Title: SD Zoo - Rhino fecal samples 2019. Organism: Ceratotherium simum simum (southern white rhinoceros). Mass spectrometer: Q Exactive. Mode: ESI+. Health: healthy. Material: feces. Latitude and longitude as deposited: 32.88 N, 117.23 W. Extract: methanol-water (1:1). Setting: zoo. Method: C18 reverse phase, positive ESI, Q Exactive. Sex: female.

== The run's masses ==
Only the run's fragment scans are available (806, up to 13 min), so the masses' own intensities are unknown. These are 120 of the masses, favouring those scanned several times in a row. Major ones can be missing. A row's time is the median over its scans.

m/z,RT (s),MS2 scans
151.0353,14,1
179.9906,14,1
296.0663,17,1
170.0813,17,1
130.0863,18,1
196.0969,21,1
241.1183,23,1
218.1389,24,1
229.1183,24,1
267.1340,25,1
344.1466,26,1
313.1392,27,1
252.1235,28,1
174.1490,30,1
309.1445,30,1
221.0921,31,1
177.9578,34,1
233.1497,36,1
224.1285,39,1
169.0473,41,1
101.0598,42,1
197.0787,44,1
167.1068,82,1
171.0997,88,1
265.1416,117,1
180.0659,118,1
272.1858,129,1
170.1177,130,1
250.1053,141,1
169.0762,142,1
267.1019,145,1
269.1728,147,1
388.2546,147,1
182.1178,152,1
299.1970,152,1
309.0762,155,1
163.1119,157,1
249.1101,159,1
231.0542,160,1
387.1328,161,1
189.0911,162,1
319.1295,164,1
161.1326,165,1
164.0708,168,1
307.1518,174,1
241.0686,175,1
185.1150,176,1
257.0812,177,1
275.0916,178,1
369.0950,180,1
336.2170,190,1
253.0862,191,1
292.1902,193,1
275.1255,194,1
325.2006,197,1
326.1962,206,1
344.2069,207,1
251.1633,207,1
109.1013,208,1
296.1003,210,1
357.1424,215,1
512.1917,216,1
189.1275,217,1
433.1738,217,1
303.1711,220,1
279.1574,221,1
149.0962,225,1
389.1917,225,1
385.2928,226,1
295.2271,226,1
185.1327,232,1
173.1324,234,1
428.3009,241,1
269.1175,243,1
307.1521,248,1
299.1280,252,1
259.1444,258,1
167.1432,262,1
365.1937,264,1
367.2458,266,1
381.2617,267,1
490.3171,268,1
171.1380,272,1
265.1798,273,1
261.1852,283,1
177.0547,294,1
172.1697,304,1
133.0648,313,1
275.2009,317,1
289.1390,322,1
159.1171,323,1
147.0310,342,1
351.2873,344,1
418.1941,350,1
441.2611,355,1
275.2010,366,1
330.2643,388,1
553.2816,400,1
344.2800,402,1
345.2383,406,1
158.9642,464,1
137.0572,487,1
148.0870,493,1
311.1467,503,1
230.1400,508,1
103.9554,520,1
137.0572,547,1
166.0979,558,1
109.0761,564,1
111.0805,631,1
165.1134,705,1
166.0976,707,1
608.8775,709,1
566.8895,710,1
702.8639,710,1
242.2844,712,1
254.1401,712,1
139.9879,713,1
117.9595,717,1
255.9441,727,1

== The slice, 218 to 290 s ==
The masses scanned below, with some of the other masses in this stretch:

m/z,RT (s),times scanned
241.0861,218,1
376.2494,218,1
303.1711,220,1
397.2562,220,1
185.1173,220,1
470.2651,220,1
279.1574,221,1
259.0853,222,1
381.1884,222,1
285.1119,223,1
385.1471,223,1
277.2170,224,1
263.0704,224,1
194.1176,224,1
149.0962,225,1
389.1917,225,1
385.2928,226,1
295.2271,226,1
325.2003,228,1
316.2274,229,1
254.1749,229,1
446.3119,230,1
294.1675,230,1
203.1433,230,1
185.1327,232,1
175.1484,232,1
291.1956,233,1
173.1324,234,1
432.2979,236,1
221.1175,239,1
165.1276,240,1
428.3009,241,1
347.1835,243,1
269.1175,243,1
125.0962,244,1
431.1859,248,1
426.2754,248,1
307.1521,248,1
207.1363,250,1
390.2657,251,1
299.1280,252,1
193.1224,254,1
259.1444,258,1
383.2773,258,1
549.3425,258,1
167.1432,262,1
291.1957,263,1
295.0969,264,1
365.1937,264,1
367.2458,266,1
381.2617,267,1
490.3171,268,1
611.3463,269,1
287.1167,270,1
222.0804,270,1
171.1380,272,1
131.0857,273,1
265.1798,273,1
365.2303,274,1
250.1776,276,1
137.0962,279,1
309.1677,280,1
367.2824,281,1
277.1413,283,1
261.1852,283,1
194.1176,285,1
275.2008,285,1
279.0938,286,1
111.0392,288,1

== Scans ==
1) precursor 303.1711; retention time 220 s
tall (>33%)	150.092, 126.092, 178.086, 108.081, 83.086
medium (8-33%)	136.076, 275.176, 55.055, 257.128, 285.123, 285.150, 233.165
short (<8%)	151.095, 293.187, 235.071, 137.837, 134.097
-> Ion formula C17H23N2O3+; adduct and structure open.
Peaks: 55.055: C4H7+ | 83.086: C6H11+ | 108.081: C7H10N+ (C10H13NO3 lost) | 126.092: C7H12NO+ (C10H11NO2 lost) | 134.097: C9H12N+ (C8H11NO3 lost) | 136.076: C8H10NO+ (C9H13NO2 lost) | 150.092: C9H12NO+ (C8H11NO2 lost) | 178.086: C10H12NO2+ (C7H11NO lost) | 233.165: C14H21N2O+ (C3H2O2 lost) | 257.128: C15H17N2O2+ (C2H6O lost) | 275.176: C16H23N2O2+ (CO lost)

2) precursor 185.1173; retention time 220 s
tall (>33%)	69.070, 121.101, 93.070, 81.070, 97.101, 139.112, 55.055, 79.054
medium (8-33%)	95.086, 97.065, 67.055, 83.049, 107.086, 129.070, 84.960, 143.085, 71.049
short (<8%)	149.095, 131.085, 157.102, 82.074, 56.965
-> Ion C10H17O3+, likely [M+H]+ of C10H16O3; structure open.
Peaks: 55.055: C4H7+ (C6H10O3 lost) | 67.055: C5H7+ (C5H10O3 lost) | 69.070: C5H9+ (C5H8O3 lost) | 71.049: C4H7O+ (C6H10O2 lost) | 79.054: C6H7+ (C4H10O3 lost) | 81.070: C6H9+ (C4H8O3 lost) | 83.049: C5H7O+ (C5H10O2 lost) | 93.070: C7H9+ (C3H8O3 lost) | 95.086: C7H11+ (C3H6O3 lost) | 97.065: C6H9O+ (C4H8O2 lost) | 97.101: C7H13+ (C3H4O3 lost) | 107.086: C8H11+ (C2H6O3 lost) | 121.101: C9H13+ (CH2O2 + H2O lost) | 131.085: C10H11+ (3 H2O lost) | 139.112: C9H15O+ (CH2O2 lost) | 149.095: C10H13O+ (2 H2O lost)
Possible structures (probability): Sebacic acid, O=C(O)CCCCCCCCC(=O)O as [M+H-H2O]+ (0.07) | oxacycloundecane-2,3-dione, O=C1CCCCCCCCOC1=O as [M+H]+ (0.07) | 9-methyloxecane-2,8-dione, CC1COC(=O)CCCCCC1=O as [M+H]+ (0.05) | oxacycloundecane-2,11-dione, O=C1CCCCCCCCC(=O)O1 as [M+H]+ (0.04) | 3-pentyloxane-2,6-dione, CCCCCC1CCC(=O)OC1=O as [M+H]+ (0.03) | other (0.74)

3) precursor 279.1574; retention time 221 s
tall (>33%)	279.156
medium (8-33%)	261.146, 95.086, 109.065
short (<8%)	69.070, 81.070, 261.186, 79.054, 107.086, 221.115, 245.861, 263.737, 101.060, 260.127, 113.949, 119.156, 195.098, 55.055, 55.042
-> Ion formula probably C14H24NaO4+. This spectrum alone may not be enough to confirm it.
Peaks: 55.055: C4H7+ | 69.070: C5H9+ | 79.054: C6H7+ | 81.070: C6H9+ (C8H15NaO4 lost) | 95.086: C7H11+ (C7H13NaO4 lost) | 101.060: C5H9O2+ (C9H15NaO2 lost) | 107.086: C8H11+ (C6H13NaO4 lost) | 109.065: C7H9O+ (C7H15NaO3 lost) | 221.115: C11H18NaO3+ (C3H6O lost) | 261.146: C14H22NaO3+ (H2O lost) | 279.156: C14H24NaO4+ precursor

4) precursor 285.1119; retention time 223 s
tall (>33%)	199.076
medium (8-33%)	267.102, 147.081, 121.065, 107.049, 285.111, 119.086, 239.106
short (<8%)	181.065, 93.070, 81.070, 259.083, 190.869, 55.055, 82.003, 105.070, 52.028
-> Ion formula C17H17O4+; adduct and structure open.
Peaks: 55.055: C4H7+ | 81.070: C6H9+ | 93.070: C7H9+ (C10H8O4 lost) | 105.070: C8H9+ (C9H8O4 lost) | 107.049: C7H7O+ (C10H10O3 lost) | 119.086: C9H11+ (C8H6O4 lost) | 121.065: C8H9O+ (C9H8O3 lost) | 147.081: C10H11O+ (C7H6O3 lost) | 181.065: C13H9O+ (C4H8O3 lost) | 199.076: C13H11O2+ (C4H6O2 lost) | 239.106: C16H15O2+ (CH2O2 lost) | 267.102: C17H15O3+ (H2O lost) | 285.111: C17H17O4+ precursor

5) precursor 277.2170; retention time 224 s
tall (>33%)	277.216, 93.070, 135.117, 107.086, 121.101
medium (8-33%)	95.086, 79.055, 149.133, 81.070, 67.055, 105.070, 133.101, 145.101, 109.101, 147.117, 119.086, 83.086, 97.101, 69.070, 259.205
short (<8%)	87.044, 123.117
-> Ion formula C18H29O2+; adduct and structure open.
Peaks: 67.055: C5H7+ | 69.070: C5H9+ | 79.055: C6H7+ (C12H22O2 lost) | 81.070: C6H9+ (C12H20O2 lost) | 83.086: C6H11+ (C12H18O2 lost) | 87.044: C4H7O2+ (C14H22 lost) | 93.070: C7H9+ (C11H20O2 lost) | 95.086: C7H11+ (C11H18O2 lost) | 97.101: C7H13+ (C11H16O2 lost) | 105.070: C8H9+ (C10H20O2 lost) | 107.086: C8H11+ (C10H18O2 lost) | 109.101: C8H13+ (C10H16O2 lost) | 119.086: C9H11+ (C9H18O2 lost) | 121.101: C9H13+ (C9H16O2 lost) | 123.117: C9H15+ (C9H14O2 lost) | 133.101: C10H13+ (C8H16O2 lost) | 135.117: C10H15+ (C8H14O2 lost) | 145.101: C11H13+ (C7H16O2 lost) | 147.117: C11H15+ (C7H14O2 lost) | 149.133: C11H17+ (C7H12O2 lost) | 259.205: C18H27O+ (H2O lost) | 277.216: C18H29O2+ precursor

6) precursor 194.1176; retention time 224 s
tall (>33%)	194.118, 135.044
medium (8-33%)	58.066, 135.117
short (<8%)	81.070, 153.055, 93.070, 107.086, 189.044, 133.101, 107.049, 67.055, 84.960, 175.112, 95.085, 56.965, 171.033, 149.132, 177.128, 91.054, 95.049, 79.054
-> Ion formula C11H16NO2+; adduct and structure open.
Peaks: 58.066: C3H8N+ (C8H8O2 lost) | 67.055: C5H7+ (C6H9NO2 lost) | 79.054: C6H7+ (C5H9NO2 lost) | 81.070: C6H9+ (C5H7NO2 lost) | 91.054: C7H7+ (C4H9NO2 lost) | 93.070: C7H9+ (C4H7NO2 lost) | 95.049: C6H7O+ (C5H9NO lost) | 95.085: C7H11+ (C4H5NO2 lost) | 107.049: C7H7O+ (C4H9NO lost) | 107.086: C8H11+ (C3H5NO2 lost) | 133.101: C10H13+ (CH3NO2 lost) | 135.044: C8H7O2+ (C3H9N lost) | 135.117: C10H15+ (CHNO2 lost) | 194.118: C11H16NO2+ precursor

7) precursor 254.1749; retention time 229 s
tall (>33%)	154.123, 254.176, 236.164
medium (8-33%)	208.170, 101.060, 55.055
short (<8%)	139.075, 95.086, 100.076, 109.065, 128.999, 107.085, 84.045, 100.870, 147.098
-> Ion C14H24NO3+, likely [M+H]+ of C14H23NO3; structure open.
Peaks: 55.055: C4H7+ (C10H17NO3 lost) | 84.045: C4H6NO+ (C10H18O2 lost) | 95.086: C7H11+ (C7H13NO3 lost) | 100.076: C5H10NO+ (C9H14O2 lost) | 101.060: C5H9O2+ (C9H15NO lost) | 107.085: C8H11+ (C6H13NO3 lost) | 109.065: C7H9O+ (C7H15NO2 lost) | 139.075: C8H11O2+ (C6H13NO lost) | 154.123: C9H16NO+ (C5H8O2 lost) | 208.170: C13H22NO+ (CH2O2 lost) | 236.164: C14H22NO2+ (H2O lost) | 254.176: C14H24NO3+ precursor

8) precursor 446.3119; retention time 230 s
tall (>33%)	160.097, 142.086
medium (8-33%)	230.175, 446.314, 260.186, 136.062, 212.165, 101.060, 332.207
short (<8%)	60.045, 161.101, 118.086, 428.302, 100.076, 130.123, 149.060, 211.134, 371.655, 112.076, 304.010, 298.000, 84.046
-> Ion formula probably C23H44NO7+.
Peaks: 60.045: C2H6NO+ | 101.060: C5H9O2+ | 118.086: C5H12NO2+ | 142.086: C7H12NO2+ | 160.097: C7H14NO3+ | 212.165: C12H22NO2+ | 230.175: C12H24NO3+ | 260.186: C13H26NO4+ (C10H18O3 lost) | 332.207: C16H30NO6+ (C7H14O lost) | 428.302: C23H42NO6+ (H2O lost) | 446.314: C23H44NO7+ precursor
Possible structures for C23H43NO7 [M+H]+ (probability): CCC1CCC(C)C(OC2C(C)CC(C)C(OC3OCC(C)(O)C(NC)C3O)C2O)O1 (0.33) | other (0.67)

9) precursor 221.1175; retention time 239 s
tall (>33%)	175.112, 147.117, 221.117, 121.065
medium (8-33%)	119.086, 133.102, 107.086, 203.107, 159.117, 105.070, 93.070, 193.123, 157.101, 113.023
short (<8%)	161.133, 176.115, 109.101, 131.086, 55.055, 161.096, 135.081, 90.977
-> Ion C13H17O3+, likely [M+H]+ of C13H16O3; structure open.
Peaks: 55.055: C4H7+ (C9H10O3 lost) | 93.070: C7H9+ (C6H8O3 lost) | 105.070: C8H9+ (C5H8O3 lost) | 107.086: C8H11+ (C5H6O3 lost) | 109.101: C8H13+ (C5H4O3 lost) | 113.023: C5H5O3+ (C8H12 lost) | 119.086: C9H11+ (C4H6O3 lost) | 121.065: C8H9O+ (C5H8O2 lost) | 131.086: C10H11+ (C3H6O3 lost) | 133.102: C10H13+ (C3H4O3 lost) | 135.081: C9H11O+ (C4H6O2 lost) | 147.117: C11H15+ (C2H2O3 lost) | 157.101: C12H13+ (CH2O2 + H2O lost) | 159.117: C12H15+ (CH2O3 lost) | 161.096: C11H13O+ (C2H4O2 lost) | 175.112: C12H15O+ (CH2O2 lost) | 193.123: C12H17O2+ (CO lost) | 203.107: C13H15O2+ (H2O lost) | 221.117: C13H17O3+ precursor

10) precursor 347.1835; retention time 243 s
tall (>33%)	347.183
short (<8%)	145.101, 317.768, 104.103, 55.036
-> Ion formula C18H28NaO5+; adduct and structure open. Another ion of the same compound would help confirm this.

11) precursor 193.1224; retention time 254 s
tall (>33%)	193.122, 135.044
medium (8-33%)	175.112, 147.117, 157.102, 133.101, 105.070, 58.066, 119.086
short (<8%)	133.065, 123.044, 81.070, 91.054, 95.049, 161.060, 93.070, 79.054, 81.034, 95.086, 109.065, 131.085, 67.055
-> Ion formula C12H17O2+; adduct and structure open.
Peaks: 67.055: C5H7+ (C7H10O2 lost) | 79.054: C6H7+ (C6H10O2 lost) | 81.034: C5H5O+ (C7H12O lost) | 81.070: C6H9+ (C6H8O2 lost) | 91.054: C7H7+ (C5H10O2 lost) | 93.070: C7H9+ (C5H8O2 lost) | 95.049: C6H7O+ (C6H10O lost) | 95.086: C7H11+ (C5H6O2 lost) | 105.070: C8H9+ (C4H8O2 lost) | 109.065: C7H9O+ (C5H8O lost) | 119.086: C9H11+ (C3H6O2 lost) | 123.044: C7H7O2+ (C5H10 lost) | 131.085: C10H11+ (C2H6O2 lost) | 133.065: C9H9O+ (C3H8O lost) | 133.101: C10H13+ (C2H4O2 lost) | 135.044: C8H7O2+ (C4H10 lost) | 147.117: C11H15+ (CH2O2 lost) | 157.102: C12H13+ (2 H2O lost) | 175.112: C12H15O+ (H2O lost) | 193.122: C12H17O2+ precursor

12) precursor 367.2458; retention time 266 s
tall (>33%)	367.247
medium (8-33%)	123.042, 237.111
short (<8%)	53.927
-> Ion formula probably C19H36NaO5+.
Peaks: 123.042: C5H8NaO2+ | 237.111: C11H18NaO4+ (C8H18O lost) | 367.247: C19H36NaO5+ precursor
Possible structures for C19H36O5 [M+Na]+ (probability): CCCCOCC1OC=C(CO)C(OCCCC)C1OCCCC (0.08) | bempedoic acid, CC(C)(CCCCCC(O)CCCCCC(C)(C)C(=O)O)C(=O)O (0.04) | other (0.88)

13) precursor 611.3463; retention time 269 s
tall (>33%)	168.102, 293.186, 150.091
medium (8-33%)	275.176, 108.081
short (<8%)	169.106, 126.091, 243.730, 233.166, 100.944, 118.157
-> Ion formula probably C33H47N4O7+. This scan alone may not settle the call.
Peaks: 108.081: C7H10N+ | 150.091: C9H12NO+ | 168.102: C9H14NO2+ | 275.176: C16H23N2O2+ | 293.186: C16H25N2O3+

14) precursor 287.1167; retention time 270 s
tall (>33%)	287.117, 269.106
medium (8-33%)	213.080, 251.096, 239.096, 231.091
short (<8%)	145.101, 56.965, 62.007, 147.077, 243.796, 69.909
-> Reads as metal adduct ion.

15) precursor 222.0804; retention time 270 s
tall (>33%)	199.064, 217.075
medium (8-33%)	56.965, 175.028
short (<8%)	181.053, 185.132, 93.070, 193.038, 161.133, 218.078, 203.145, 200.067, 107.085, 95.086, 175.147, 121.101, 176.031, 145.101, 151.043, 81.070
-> Likely calcium adduct ion: CaC10H16NO2+.

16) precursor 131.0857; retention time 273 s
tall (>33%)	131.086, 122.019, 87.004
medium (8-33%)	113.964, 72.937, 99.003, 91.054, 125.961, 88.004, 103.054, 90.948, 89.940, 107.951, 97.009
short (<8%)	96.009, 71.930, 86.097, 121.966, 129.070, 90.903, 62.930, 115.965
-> Neutral losses: C2H4 to 103.054. Low-mass fragments fit 129.070 C10H9+, 103.054 C8H7+, 91.054 C7H7+. Formula: undetermined. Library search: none.

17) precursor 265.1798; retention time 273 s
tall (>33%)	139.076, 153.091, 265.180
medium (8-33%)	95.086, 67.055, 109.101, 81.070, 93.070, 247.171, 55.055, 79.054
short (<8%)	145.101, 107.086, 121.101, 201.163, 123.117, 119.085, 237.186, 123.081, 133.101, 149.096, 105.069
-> Ion formula C16H25O3+; adduct and structure open.
Peaks: 55.055: C4H7+ | 67.055: C5H7+ (C11H18O3 lost) | 79.054: C6H7+ (C10H18O3 lost) | 81.070: C6H9+ (C10H16O3 lost) | 93.070: C7H9+ (C9H16O3 lost) | 95.086: C7H11+ (C9H14O3 lost) | 105.069: C8H9+ (C8H16O3 lost) | 107.086: C8H11+ (C8H14O3 lost) | 109.101: C8H13+ (C8H12O3 lost) | 119.085: C9H11+ (C7H14O3 lost) | 121.101: C9H13+ (C7H12O3 lost) | 123.081: C8H11O+ (C8H14O2 lost) | 123.117: C9H15+ (C7H10O3 lost) | 133.101: C10H13+ (C6H12O3 lost) | 139.076: C8H11O2+ (C8H14O lost) | 145.101: C11H13+ (C5H12O3 lost) | 149.096: C10H13O+ (C6H12O2 lost) | 153.091: C9H13O2+ (C7H12O lost) | 201.163: C15H21+ (CH2O2 + H2O lost) | 237.186: C15H25O2+ (CO lost) | 247.171: C16H23O2+ (H2O lost) | 265.180: C16H25O3+ precursor

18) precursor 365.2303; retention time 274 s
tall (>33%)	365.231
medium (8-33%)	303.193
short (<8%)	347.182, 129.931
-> Ion formula probably C19H34NaO5+. This scan alone may not settle the call.
Peaks: 303.193: C17H28NaO3+ (C2H6O2 lost) | 365.231: C19H34NaO5+ precursor

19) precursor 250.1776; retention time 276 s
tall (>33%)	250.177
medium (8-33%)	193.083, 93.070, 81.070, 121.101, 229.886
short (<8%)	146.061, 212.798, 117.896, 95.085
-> Ion formula C13H25NNaO2+; adduct and structure open. Another ion of the same compound would help confirm this.

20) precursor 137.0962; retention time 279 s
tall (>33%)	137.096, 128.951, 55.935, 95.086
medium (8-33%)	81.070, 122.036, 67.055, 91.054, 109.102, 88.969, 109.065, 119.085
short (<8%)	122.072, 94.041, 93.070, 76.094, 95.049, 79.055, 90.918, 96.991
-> Ion formula C9H13O+; adduct and structure open.

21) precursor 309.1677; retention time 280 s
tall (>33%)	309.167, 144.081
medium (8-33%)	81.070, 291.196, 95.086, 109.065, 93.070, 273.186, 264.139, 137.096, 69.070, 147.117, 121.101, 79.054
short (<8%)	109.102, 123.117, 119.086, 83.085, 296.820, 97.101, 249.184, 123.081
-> Ion formula probably C15H26NaO5+. This spectrum alone may not be enough to confirm it.
Peaks: 69.070: C5H9+ | 79.054: C6H7+ | 81.070: C6H9+ | 83.085: C6H11+ | 93.070: C7H9+ | 95.086: C7H11+ | 97.101: C7H13+ | 109.065: C7H9O+ | 109.102: C8H13+ | 119.086: C9H11+ | 121.101: C9H13+ (C6H13NaO5 lost) | 123.081: C8H11O+ (C7H15NaO4 lost) | 123.117: C9H15+ (C6H11NaO5 lost) | 137.096: C9H13O+ (C6H13NaO4 lost) | 147.117: C11H15+ | 309.167: C15H26NaO5+ precursor

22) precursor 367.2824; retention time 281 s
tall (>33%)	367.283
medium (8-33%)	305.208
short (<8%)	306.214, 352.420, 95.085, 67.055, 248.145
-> Ion formula probably C20H40NaO4+.
Peaks: 67.055: C5H7+ | 95.085: C7H11+ | 367.283: C20H40NaO4+ precursor
Possible structures for C20H40O4 [M+Na]+ (probability): Solutol HS 15, CCCCCCC(O)CCCCCCCCCCC(=O)OCCO (0.14) | other (0.86)

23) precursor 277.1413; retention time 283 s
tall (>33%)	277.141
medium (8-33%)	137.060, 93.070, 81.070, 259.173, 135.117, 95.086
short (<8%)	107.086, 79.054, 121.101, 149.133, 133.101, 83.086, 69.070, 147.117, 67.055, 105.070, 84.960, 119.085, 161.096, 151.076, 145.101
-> Ion C14H22NaO4+, likely [M+Na]+ of C14H22O4; structure open. Another ion of the same compound would help confirm this.
Peaks: 67.055: C5H7+ | 69.070: C5H9+ | 79.054: C6H7+ (C8H15NaO4 lost) | 81.070: C6H9+ (C8H13NaO4 lost) | 83.086: C6H11+ (C8H11NaO4 lost) | 93.070: C7H9+ (C7H13NaO4 lost) | 95.086: C7H11+ (C7H11NaO4 lost) | 105.070: C8H9+ (C6H13NaO4 lost) | 107.086: C8H11+ (C6H11NaO4 lost) | 119.085: C9H11+ (C5H11NaO4 lost) | 121.101: C9H13+ (C5H9NaO4 lost) | 133.101: C10H13+ (C4H9NaO4 lost) | 135.117: C10H15+ (C4H7NaO4 lost) | 137.060: C8H9O2+ (C6H13NaO2 lost) | 145.101: C11H13+ | 147.117: C11H15+ (C3H7NaO4 lost) | 149.133: C11H17+ (C3H5NaO4 lost) | 151.076: C9H11O2+ (C5H11NaO2 lost) | 161.096: C11H13O+ | 277.141: C14H22NaO4+ precursor

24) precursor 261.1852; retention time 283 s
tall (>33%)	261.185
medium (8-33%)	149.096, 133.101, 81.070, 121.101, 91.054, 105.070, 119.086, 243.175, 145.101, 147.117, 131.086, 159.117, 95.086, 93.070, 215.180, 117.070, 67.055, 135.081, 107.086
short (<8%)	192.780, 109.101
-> Ion formula C17H25O2+; adduct and structure open.
Peaks: 67.055: C5H7+ (C12H18O2 lost) | 81.070: C6H9+ (C11H16O2 lost) | 91.054: C7H7+ (C10H18O2 lost) | 93.070: C7H9+ (C10H16O2 lost) | 95.086: C7H11+ (C10H14O2 lost) | 105.070: C8H9+ (C9H16O2 lost) | 107.086: C8H11+ (C9H14O2 lost) | 109.101: C8H13+ (C9H12O2 lost) | 117.070: C9H9+ (C8H16O2 lost) | 119.086: C9H11+ (C8H14O2 lost) | 121.101: C9H13+ (C8H12O2 lost) | 131.086: C10H11+ (C7H14O2 lost) | 133.101: C10H13+ (C7H12O2 lost) | 135.081: C9H11O+ (C8H14O lost) | 145.101: C11H13+ (C6H12O2 lost) | 147.117: C11H15+ (C6H10O2 lost) | 149.096: C10H13O+ (C7H12O lost) | 159.117: C12H15+ (C5H10O2 lost) | 215.180: C16H23+ (CH2O2 lost) | 243.175: C17H23O+ (H2O lost) | 261.185: C17H25O2+ precursor

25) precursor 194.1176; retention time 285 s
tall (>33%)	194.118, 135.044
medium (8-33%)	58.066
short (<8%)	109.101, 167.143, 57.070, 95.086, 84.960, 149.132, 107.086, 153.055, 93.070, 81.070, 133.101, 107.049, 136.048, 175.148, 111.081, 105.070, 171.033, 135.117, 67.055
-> Ion C11H16NO2+, likely [M]+ of C11H16NO2; structure open.
Peaks: 57.070: C4H9+ (C7H7NO2 lost) | 58.066: C3H8N+ (C8H8O2 lost) | 81.070: C6H9+ (C5H7NO2 lost) | 93.070: C7H9+ (C4H7NO2 lost) | 95.086: C7H11+ (C4H5NO2 lost) | 107.049: C7H7O+ (C4H9NO lost) | 107.086: C8H11+ (C3H5NO2 lost) | 109.101: C8H13+ (C3H3NO2 lost) | 111.081: C7H11O+ (C4H5NO lost) | 133.101: C10H13+ (CH3NO2 lost) | 135.044: C8H7O2+ (C3H9N lost) | 194.118: C11H16NO2+ precursor
Possible structures for C11H16NO2 [M]+ (probability): (4-carboxyphenyl)methyl-trimethylazanium, C[N+](C)(C)Cc1ccc(C(=O)O)cc1 (0.46) | other (0.54)

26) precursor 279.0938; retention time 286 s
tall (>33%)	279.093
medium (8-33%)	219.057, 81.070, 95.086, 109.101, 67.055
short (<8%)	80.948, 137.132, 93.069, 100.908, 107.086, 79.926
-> Ion formula C18H16OP+; adduct and structure open.

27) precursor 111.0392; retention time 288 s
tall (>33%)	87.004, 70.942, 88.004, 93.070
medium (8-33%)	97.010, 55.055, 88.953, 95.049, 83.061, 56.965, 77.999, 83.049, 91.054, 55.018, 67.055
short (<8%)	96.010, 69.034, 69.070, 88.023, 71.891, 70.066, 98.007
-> Formula: undetermined. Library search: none.

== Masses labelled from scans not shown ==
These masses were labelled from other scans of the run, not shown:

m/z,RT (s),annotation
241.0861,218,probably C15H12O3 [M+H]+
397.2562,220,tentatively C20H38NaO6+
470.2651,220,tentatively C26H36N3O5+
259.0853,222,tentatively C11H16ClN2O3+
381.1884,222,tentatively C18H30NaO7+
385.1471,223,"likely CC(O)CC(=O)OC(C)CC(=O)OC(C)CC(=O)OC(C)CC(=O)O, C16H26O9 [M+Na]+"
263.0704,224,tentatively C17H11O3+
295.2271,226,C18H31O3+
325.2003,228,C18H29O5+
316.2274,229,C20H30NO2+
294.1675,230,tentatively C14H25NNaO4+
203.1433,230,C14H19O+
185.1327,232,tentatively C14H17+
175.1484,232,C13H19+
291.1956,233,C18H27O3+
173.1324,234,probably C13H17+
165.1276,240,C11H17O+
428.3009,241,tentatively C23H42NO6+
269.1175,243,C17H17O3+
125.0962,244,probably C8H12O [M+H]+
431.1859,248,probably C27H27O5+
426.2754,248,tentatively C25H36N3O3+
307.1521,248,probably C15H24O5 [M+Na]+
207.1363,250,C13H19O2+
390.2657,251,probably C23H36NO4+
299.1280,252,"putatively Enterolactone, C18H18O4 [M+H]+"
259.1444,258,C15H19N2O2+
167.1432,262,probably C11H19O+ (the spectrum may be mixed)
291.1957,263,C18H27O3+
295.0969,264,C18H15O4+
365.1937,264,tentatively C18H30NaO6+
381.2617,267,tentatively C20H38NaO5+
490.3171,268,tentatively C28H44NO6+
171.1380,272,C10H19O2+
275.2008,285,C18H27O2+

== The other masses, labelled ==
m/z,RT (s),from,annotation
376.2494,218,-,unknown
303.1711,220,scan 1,C17H23N2O3+
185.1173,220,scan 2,probably C10H16O3 [M+H]+
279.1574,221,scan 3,tentatively C14H24NaO4+
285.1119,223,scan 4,C17H17O4+
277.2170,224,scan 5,C18H29O2+
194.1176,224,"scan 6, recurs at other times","C11H16NO2+ (perhaps background, or a peak's tail)"
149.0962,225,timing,probably [M+H-2H2O]+ of the molecule that gives 185.1173 (C10H16O3)
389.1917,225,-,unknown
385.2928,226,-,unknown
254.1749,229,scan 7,probably C14H23NO3 [M+H]+
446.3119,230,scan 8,tentatively C23H44NO7+
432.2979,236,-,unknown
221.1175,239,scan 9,probably C13H16O3 [M+H]+
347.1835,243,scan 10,probably C18H28NaO5+
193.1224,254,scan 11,C12H17O2+
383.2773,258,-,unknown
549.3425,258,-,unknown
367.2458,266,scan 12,tentatively C19H36NaO5+
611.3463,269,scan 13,tentatively C33H47N4O7+
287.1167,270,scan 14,probably a metal adduct ion
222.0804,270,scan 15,probably a calcium adduct ion
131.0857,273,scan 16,unknown
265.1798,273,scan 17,C16H25O3+
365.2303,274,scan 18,tentatively C19H34NaO5+
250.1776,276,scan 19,probably C13H25NNaO2+
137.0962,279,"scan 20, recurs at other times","probably C9H13O+ (perhaps background, or a peak's tail)"
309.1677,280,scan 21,tentatively C15H26NaO5+
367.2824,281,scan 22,tentatively C20H40NaO4+
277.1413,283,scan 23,probably C14H22O4 [M+Na]+
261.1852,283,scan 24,C17H25O2+
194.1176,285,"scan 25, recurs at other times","probably C11H16NO2 [M]+ (perhaps background, or a peak's tail)"
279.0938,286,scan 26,probably C18H16OP+
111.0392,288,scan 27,unknown

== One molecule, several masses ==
- At 220 s, 2 masses probably come from one molecule, C10H16O3: 185.1173 [M+H]+ and 149.0962 [M+H-2H2O]+.